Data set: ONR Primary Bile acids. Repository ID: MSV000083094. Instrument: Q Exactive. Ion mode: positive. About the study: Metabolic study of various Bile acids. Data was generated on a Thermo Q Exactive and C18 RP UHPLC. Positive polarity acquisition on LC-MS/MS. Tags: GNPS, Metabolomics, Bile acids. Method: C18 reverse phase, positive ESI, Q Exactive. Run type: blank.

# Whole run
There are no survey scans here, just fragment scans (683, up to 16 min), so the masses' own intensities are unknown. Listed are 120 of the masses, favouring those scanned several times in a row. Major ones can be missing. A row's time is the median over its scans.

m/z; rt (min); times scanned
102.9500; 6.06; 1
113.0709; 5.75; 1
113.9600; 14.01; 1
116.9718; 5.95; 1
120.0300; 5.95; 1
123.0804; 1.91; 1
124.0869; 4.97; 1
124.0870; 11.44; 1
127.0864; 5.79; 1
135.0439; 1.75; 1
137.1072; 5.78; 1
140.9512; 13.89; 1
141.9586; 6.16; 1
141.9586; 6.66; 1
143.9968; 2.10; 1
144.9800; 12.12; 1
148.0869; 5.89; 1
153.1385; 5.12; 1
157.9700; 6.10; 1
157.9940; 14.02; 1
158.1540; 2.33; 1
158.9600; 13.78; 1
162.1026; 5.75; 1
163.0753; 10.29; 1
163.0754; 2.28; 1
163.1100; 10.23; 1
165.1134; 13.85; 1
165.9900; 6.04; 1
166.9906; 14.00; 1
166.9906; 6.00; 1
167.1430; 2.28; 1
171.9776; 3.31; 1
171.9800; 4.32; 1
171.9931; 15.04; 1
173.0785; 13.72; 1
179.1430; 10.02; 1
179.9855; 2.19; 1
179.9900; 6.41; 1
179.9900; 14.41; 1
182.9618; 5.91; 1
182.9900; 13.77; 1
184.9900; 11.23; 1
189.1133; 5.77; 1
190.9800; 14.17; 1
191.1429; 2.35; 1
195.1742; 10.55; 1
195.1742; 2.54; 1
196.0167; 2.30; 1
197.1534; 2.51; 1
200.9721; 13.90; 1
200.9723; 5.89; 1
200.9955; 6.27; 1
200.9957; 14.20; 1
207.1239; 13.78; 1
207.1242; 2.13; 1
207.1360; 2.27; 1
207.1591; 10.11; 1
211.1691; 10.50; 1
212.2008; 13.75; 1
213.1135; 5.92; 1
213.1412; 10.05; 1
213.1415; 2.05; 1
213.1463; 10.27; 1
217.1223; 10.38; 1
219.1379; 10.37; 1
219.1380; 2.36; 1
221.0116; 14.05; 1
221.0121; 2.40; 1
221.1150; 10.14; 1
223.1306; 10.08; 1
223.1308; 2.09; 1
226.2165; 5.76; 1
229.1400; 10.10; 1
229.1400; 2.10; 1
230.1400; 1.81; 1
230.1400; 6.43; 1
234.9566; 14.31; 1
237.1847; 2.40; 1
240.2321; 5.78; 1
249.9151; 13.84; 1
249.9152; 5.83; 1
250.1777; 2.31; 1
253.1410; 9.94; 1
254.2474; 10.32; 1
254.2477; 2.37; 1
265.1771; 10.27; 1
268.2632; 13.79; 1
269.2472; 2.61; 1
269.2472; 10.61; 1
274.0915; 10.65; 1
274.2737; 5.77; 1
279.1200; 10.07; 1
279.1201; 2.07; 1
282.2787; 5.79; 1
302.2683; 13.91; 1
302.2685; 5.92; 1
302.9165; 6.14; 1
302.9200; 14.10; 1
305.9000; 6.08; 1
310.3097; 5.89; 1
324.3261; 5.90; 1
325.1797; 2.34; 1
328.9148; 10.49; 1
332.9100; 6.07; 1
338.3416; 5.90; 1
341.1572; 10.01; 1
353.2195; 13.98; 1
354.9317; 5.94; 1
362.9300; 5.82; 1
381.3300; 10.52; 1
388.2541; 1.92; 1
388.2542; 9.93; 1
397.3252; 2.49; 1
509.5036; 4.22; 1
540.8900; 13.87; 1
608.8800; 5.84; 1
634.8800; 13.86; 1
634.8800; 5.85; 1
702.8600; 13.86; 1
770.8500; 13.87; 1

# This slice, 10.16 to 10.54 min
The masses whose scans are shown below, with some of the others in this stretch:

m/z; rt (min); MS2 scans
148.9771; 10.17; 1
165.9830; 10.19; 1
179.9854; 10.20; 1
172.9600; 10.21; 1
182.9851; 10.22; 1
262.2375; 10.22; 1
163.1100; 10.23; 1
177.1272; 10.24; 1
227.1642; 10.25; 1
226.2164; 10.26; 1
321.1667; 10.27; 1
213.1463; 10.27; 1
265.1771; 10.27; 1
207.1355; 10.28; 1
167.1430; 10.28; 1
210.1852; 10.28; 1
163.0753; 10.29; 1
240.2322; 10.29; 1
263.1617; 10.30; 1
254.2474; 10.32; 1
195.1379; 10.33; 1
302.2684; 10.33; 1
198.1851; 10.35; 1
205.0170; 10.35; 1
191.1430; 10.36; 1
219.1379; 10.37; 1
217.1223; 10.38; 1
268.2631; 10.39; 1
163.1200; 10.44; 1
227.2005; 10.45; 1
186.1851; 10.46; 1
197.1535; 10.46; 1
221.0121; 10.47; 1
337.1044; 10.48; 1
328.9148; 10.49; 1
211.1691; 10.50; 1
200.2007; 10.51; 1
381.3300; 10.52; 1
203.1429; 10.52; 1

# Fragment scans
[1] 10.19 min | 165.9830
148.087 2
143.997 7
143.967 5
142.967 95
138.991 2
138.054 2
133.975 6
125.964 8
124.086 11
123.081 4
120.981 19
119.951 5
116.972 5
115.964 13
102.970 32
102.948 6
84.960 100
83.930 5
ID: Reads as inorganic or metal-containing ion.

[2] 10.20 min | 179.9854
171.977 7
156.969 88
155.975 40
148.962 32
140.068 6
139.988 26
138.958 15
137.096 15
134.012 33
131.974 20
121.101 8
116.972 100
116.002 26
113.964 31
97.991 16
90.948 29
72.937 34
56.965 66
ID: Reads as inorganic or metal-containing ion.

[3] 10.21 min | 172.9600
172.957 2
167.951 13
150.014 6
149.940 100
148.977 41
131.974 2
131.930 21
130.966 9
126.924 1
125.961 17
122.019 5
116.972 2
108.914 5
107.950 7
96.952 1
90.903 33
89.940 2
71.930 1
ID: Reads as inorganic or metal-containing ion.

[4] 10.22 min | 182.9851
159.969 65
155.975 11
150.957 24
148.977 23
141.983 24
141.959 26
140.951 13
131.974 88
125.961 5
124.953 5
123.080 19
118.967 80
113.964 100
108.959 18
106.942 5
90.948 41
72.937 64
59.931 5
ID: Reads as inorganic or metal-containing ion.

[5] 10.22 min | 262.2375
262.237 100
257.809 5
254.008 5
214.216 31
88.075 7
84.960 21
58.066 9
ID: Tentative composition C14H32NO3+.
Peak formulas, by exact mass:
- 58.066: C3H8N+
- 88.075: C4H10NO+ loss of C10H22O2
- 214.216: C13H28NO+ loss of CH4O2
- 262.237: precursor

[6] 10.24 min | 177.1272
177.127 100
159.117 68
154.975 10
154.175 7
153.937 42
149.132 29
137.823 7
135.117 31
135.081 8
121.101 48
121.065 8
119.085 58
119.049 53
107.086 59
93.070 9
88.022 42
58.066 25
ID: The ion is C12H17O+.
Peak formulas, by exact mass:
- 93.070: C7H9+ loss of C5H8O
- 107.086: C8H11+ loss of C4H6O
- 119.049: C8H7O+ loss of C4H10
- 119.085: C9H11+ loss of C3H6O
- 121.065: C8H9O+ loss of C4H8
- 121.101: C9H13+ loss of C3H4O
- 135.081: C9H11O+ loss of C3H6
- 135.117: C10H15+ loss of C2H2O
- 149.132: C11H17+ loss of CO
- 159.117: C12H15+ loss of H2O
- 177.127: precursor

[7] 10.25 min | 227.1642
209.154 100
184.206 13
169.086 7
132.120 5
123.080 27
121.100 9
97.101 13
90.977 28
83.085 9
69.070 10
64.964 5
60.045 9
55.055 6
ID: The ion is C13H23O3+.
Peak formulas, by exact mass:
- 55.055: C4H7+ loss of C9H16O3
- 69.070: C5H9+ loss of C8H14O3
- 83.085: C6H11+ loss of C7H12O3
- 97.101: C7H13+ loss of C6H10O3
- 121.100: C9H13+ loss of C4H10O3
- 123.080: C8H11O+ loss of C5H12O2
- 169.086: C9H13O3+ loss of C4H10
- 209.154: C13H21O2+ loss of H2O

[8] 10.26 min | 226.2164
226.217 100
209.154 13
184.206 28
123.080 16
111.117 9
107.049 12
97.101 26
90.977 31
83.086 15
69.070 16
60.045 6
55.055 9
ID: The ion is C14H28NO+.
Peak formulas, by exact mass:
- 55.055: C4H7+ loss of C10H21NO
- 60.045: C2H6NO+ loss of C12H22
- 69.070: C5H9+ loss of C9H19NO
- 83.086: C6H11+ loss of C8H17NO
- 97.101: C7H13+ loss of C7H15NO
- 111.117: C8H15+ loss of C6H13NO
- 123.080: C8H11O+
- 184.206: C12H26N+ loss of C2H2O
- 226.217: precursor

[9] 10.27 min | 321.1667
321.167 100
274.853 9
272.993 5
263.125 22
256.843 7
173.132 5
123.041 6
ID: Ion C16H26NaO5+, likely [M+Na]+ of C16H26O5; structure open.
Peak formulas, by exact mass:
- 123.041: C5H8NaO2+ loss of C11H18O3
- 173.132: C13H17+
- 263.125: C13H20NaO4+ loss of C3H6O
- 321.167: precursor

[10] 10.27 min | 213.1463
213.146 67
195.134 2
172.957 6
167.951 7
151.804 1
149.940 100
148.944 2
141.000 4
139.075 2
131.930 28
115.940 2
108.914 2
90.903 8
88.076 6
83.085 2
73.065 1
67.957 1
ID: Reads as inorganic or metal-containing ion.

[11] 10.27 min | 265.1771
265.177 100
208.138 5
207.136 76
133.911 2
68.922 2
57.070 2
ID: Tentative composition C14H26NaO3+.
Peak formulas, by exact mass:
- 207.136: C11H20NaO2+ loss of C3H6O
- 265.177: precursor

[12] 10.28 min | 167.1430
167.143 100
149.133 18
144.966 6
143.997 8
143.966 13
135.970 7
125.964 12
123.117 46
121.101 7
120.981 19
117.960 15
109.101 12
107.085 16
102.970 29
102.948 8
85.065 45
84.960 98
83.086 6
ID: Ion C11H19O+, likely [M+H]+ of C11H18O; structure open.

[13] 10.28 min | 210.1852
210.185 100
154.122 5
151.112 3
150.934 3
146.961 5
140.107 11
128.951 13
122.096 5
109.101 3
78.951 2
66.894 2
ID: Tentative composition C13H24NO+.
Peak formulas, by exact mass:
- 109.101: C8H13+ loss of C5H11NO
- 122.096: C8H12N+ loss of C5H12O
- 140.107: C8H14NO+ loss of C5H10
- 151.112: C10H15O+ loss of C3H9N
- 154.122: C9H16NO+ loss of C4H8
- 210.185: precursor

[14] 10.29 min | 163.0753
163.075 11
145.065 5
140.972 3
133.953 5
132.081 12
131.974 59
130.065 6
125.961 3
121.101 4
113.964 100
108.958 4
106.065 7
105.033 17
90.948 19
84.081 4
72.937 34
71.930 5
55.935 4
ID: The ion is C10H11O2+. Some main peaks are unassigned, so the spectrum may be mixed.

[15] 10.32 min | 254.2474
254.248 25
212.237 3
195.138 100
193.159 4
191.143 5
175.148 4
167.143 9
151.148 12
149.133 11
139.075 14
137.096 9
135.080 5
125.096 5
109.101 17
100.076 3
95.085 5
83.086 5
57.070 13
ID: Tentative composition C16H32NO+. This scan alone may not settle the call. Some main peaks are unassigned, so the spectrum may be mixed.

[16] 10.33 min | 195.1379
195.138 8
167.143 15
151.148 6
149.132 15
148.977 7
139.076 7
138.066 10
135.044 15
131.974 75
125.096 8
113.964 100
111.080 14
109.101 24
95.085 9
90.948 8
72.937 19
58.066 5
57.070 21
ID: Ion C12H19O2+, likely [M+H]+ of C12H18O2; structure open. Some main peaks are unassigned, so the spectrum may be mixed.

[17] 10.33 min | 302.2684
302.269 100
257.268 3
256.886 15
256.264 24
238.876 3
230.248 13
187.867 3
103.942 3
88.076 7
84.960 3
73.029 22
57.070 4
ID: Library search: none. Formula: undetermined.

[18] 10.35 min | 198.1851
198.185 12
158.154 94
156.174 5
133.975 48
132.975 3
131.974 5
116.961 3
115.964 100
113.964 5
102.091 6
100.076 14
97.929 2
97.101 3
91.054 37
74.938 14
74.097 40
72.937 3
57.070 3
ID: Tentative composition C12H24NO+.
Peak formulas, by exact mass:
- 74.097: C4H12N+ loss of C8H12O
- 91.054: C7H7+
- 100.076: C5H10NO+ loss of C7H14
- 102.091: C5H12NO+ loss of C7H12
- 156.174: C10H22N+ loss of C2H2O
- 158.154: C9H20NO+ loss of C3H4
- 198.185: precursor

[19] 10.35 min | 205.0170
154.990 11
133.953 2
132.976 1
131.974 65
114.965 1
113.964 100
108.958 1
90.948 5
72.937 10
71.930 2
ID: Reads as inorganic or metal-containing ion.

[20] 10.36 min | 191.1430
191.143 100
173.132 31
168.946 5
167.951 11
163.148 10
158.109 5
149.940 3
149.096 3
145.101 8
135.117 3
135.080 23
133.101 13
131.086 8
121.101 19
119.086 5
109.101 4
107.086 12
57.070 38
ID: The ion is C13H19O+.
Peak formulas, by exact mass:
- 57.070: C4H9+ loss of C9H10O
- 107.086: C8H11+ loss of C5H8O
- 109.101: C8H13+ loss of C5H6O
- 119.086: C9H11+ loss of C4H8O
- 121.101: C9H13+ loss of C4H6O
- 131.086: C10H11+ loss of C3H8O
- 133.101: C10H13+ loss of C3H6O
- 135.080: C9H11O+ loss of C4H8
- 135.117: C10H15+ loss of C3H4O
- 145.101: C11H13+ loss of C2H6O
- 149.096: C10H13O+ loss of C3H6
- 158.109: C12H14+•
- 163.148: C12H19+ loss of CO
- 173.132: C13H17+ loss of H2O
- 191.143: precursor

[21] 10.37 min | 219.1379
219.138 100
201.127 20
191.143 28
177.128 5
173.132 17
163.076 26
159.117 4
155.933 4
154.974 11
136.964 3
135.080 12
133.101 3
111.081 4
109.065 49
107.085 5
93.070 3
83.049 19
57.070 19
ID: The ion is C14H19O2+.
Peak formulas, by exact mass:
- 57.070: C4H9+ loss of C10H10O2
- 83.049: C5H7O+ loss of C9H12O
- 93.070: C7H9+ loss of C7H10O2
- 107.085: C8H11+ loss of C6H8O2
- 109.065: C7H9O+ loss of C7H10O
- 111.081: C7H11O+ loss of C7H8O
- 133.101: C10H13+ loss of C4H6O2
- 135.080: C9H11O+ loss of C5H8O
- 159.117: C12H15+ loss of C2H4O2
- 163.076: C10H11O2+ loss of C4H8
- 173.132: C13H17+ loss of CH2O2
- 177.128: C12H17O+ loss of C2H2O
- 191.143: C13H19O+ loss of CO
- 201.127: C14H17O+ loss of H2O
- 219.138: precursor

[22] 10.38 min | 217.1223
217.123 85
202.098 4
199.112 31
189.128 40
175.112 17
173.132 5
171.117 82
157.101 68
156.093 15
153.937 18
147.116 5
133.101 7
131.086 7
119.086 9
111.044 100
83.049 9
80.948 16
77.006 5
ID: The ion is C14H17O2+.
Peak formulas, by exact mass:
- 83.049: C5H7O+ loss of C9H10O
- 111.044: C6H7O2+ loss of C8H10
- 119.086: C9H11+ loss of C5H6O2
- 131.086: C10H11+ loss of C4H6O2
- 133.101: C10H13+ loss of C4H4O2
- 147.116: C11H15+ loss of C3H2O2
- 156.093: C12H12+•
- 157.101: C12H13+ loss of C2H4O2
- 171.117: C13H15+ loss of CH2O2
- 173.132: C13H17+ loss of CO2
- 175.112: C12H15O+ loss of C2H2O
- 189.128: C13H17O+ loss of CO
- 199.112: C14H15O+ loss of H2O
- 217.123: precursor

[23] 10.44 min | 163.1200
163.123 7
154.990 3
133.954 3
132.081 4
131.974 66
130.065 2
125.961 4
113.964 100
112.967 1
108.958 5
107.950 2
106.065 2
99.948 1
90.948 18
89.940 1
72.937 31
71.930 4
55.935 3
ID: Reads as inorganic or metal-containing ion.

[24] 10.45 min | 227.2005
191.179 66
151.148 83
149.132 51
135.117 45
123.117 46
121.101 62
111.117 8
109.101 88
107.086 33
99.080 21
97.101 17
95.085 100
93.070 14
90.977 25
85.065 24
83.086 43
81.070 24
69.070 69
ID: Ion C14H27O2+, likely [M+H]+ of C14H26O2; structure open.
Peak formulas, by exact mass:
- 69.070: C5H9+ loss of C9H18O2
- 81.070: C6H9+ loss of C8H18O2
- 83.086: C6H11+ loss of C8H16O2
- 85.065: C5H9O+ loss of C9H18O
- 93.070: C7H9+
- 95.085: C7H11+ loss of C7H16O2
- 97.101: C7H13+ loss of C7H14O2
- 99.080: C6H11O+ loss of C8H16O
- 107.086: C8H11+
- 109.101: C8H13+ loss of C6H14O2
- 111.117: C8H15+ loss of C6H12O2
- 121.101: C9H13+
- 123.117: C9H15+ loss of C5H12O2
- 149.132: C11H17+
- 151.148: C11H19+ loss of C3H8O2
- 191.179: C14H23+ loss of 2 H2O

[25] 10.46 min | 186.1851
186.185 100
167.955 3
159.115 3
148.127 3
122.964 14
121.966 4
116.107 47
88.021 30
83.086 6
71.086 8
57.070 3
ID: Ion C11H24NO+, likely [M+H]+ of C11H23NO; structure open.
Peak formulas, by exact mass:
- 57.070: C4H9+ loss of C7H15NO
- 71.086: C5H11+ loss of C6H13NO
- 83.086: C6H11+ loss of C5H13NO
- 116.107: C6H14NO+ loss of C5H10
- 186.185: precursor
Ranked candidates for C11H23NO [M+H]+:
- CCC(C)CNC(=O)C(C)C(C)C (in silico): 0.12
- N-[(2S)-2-methylbutyl]hexanamide, CCCCCC(=O)NCC(C)CC: 0.08
- 3-methyl-N-(2-methylbutyl)pentanamide, CCC(C)CNC(=O)CC(C)CC: 0.08
- N-pentylhexanamide, CCCCCNC(=O)CCCCC: 0.07
- other: 0.65

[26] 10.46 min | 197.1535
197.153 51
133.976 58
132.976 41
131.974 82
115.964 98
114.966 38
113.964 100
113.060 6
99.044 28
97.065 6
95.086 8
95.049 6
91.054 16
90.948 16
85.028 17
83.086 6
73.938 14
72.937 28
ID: Reads as inorganic or metal-containing ion.

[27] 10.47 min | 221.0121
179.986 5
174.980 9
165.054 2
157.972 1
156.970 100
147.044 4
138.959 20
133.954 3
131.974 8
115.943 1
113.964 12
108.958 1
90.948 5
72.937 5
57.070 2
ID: Reads as inorganic or metal-containing ion.

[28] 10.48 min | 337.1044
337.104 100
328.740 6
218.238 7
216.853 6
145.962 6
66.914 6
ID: Tentative composition C18H18NaO5+.

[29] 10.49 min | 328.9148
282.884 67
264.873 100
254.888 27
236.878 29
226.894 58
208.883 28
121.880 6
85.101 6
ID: Reads as inorganic or metal-containing ion.

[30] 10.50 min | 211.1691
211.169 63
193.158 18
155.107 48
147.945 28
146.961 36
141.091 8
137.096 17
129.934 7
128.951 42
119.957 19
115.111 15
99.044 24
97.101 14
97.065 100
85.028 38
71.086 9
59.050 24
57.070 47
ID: Ion C13H23O2+, likely [M+H]+ of C13H22O2; structure open.
Peak formulas, by exact mass:
- 57.070: C4H9+ loss of C9H14O2
- 59.050: C3H7O+ loss of C10H16O
- 71.086: C5H11+ loss of C8H12O2
- 85.028: C4H5O2+ loss of C9H18
- 97.065: C6H9O+ loss of C7H14O
- 97.101: C7H13+ loss of C6H10O2
- 99.044: C5H7O2+ loss of C8H16
- 115.111: C7H15O+ loss of C6H8O
- 137.096: C9H13O+ loss of C4H10O
- 141.091: C8H13O2+ loss of C5H10
- 155.107: C9H15O2+ loss of C4H8
- 193.158: C13H21O+ loss of H2O
- 211.169: precursor

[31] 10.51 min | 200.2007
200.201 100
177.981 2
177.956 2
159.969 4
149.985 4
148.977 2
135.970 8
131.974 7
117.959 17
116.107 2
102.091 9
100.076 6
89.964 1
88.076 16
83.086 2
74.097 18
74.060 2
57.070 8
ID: Ion C12H26NO+, likely [M+H]+ of C12H25NO; structure open. Likely class: Fatty Acyls.
Peak formulas, by exact mass:
- 57.070: C4H9+ loss of C8H17NO
- 74.060: C3H8NO+ loss of C9H18
- 74.097: C4H12N+ loss of C8H14O
- 83.086: C6H11+ loss of C6H15NO
- 88.076: C4H10NO+ loss of C8H16
- 100.076: C5H10NO+ loss of C7H16
- 102.091: C5H12NO+ loss of C7H14
- 116.107: C6H14NO+ loss of C6H12
- 200.201: precursor
Ranked candidates for C12H25NO [M+H]+:
- N,N-diethyloctanamide, CCCCCCCC(=O)N(CC)CC: 0.09
- Dodecanamide, CCCCCCCCCCCC(N)=O: 0.07
- other: 0.84

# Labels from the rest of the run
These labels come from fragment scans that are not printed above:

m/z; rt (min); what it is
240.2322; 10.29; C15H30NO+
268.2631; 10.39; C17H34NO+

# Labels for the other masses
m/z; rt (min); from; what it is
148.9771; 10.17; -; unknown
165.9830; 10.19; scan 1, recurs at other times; probably an inorganic or metal-containing ion (perhaps background, or a peak's tail)
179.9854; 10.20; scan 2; probably an inorganic or metal-containing ion
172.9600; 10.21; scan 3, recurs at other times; probably an inorganic or metal-containing ion (perhaps background, or a peak's tail)
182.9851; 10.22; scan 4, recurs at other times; probably an inorganic or metal-containing ion (perhaps background, or a peak's tail)
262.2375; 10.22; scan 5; tentatively C14H32NO3+
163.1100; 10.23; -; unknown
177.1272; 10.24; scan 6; C12H17O+
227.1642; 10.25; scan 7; C13H23O3+
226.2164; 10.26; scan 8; C14H28NO+
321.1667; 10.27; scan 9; probably C16H26O5 [M+Na]+
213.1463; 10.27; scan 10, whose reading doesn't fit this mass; unknown
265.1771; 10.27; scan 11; tentatively C14H26NaO3+
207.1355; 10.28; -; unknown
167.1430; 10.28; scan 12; probably C11H18O [M+H]+
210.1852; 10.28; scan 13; tentatively C13H24NO+
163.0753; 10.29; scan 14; probably C10H11O2+ (the spectrum may be mixed)
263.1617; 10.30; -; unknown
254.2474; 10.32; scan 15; tentatively C16H32NO+ (the spectrum may be mixed)
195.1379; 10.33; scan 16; probably C12H18O2 [M+H]+ (the spectrum may be mixed)
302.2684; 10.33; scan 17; unknown
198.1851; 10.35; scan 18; tentatively C12H24NO+
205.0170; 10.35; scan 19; probably an inorganic or metal-containing ion
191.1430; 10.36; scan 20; C13H19O+
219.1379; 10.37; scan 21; C14H19O2+
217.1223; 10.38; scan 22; C14H17O2+
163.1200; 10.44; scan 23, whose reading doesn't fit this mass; unknown
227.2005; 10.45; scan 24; probably C14H26O2 [M+H]+
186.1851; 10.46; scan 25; probably C11H23NO [M+H]+
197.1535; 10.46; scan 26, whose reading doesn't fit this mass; unknown
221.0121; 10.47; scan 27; probably an inorganic or metal-containing ion
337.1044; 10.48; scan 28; tentatively C18H18NaO5+
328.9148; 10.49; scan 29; probably an inorganic or metal-containing ion
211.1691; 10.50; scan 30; probably C13H22O2 [M+H]+
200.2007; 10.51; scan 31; probably C12H25NO [M+H]+
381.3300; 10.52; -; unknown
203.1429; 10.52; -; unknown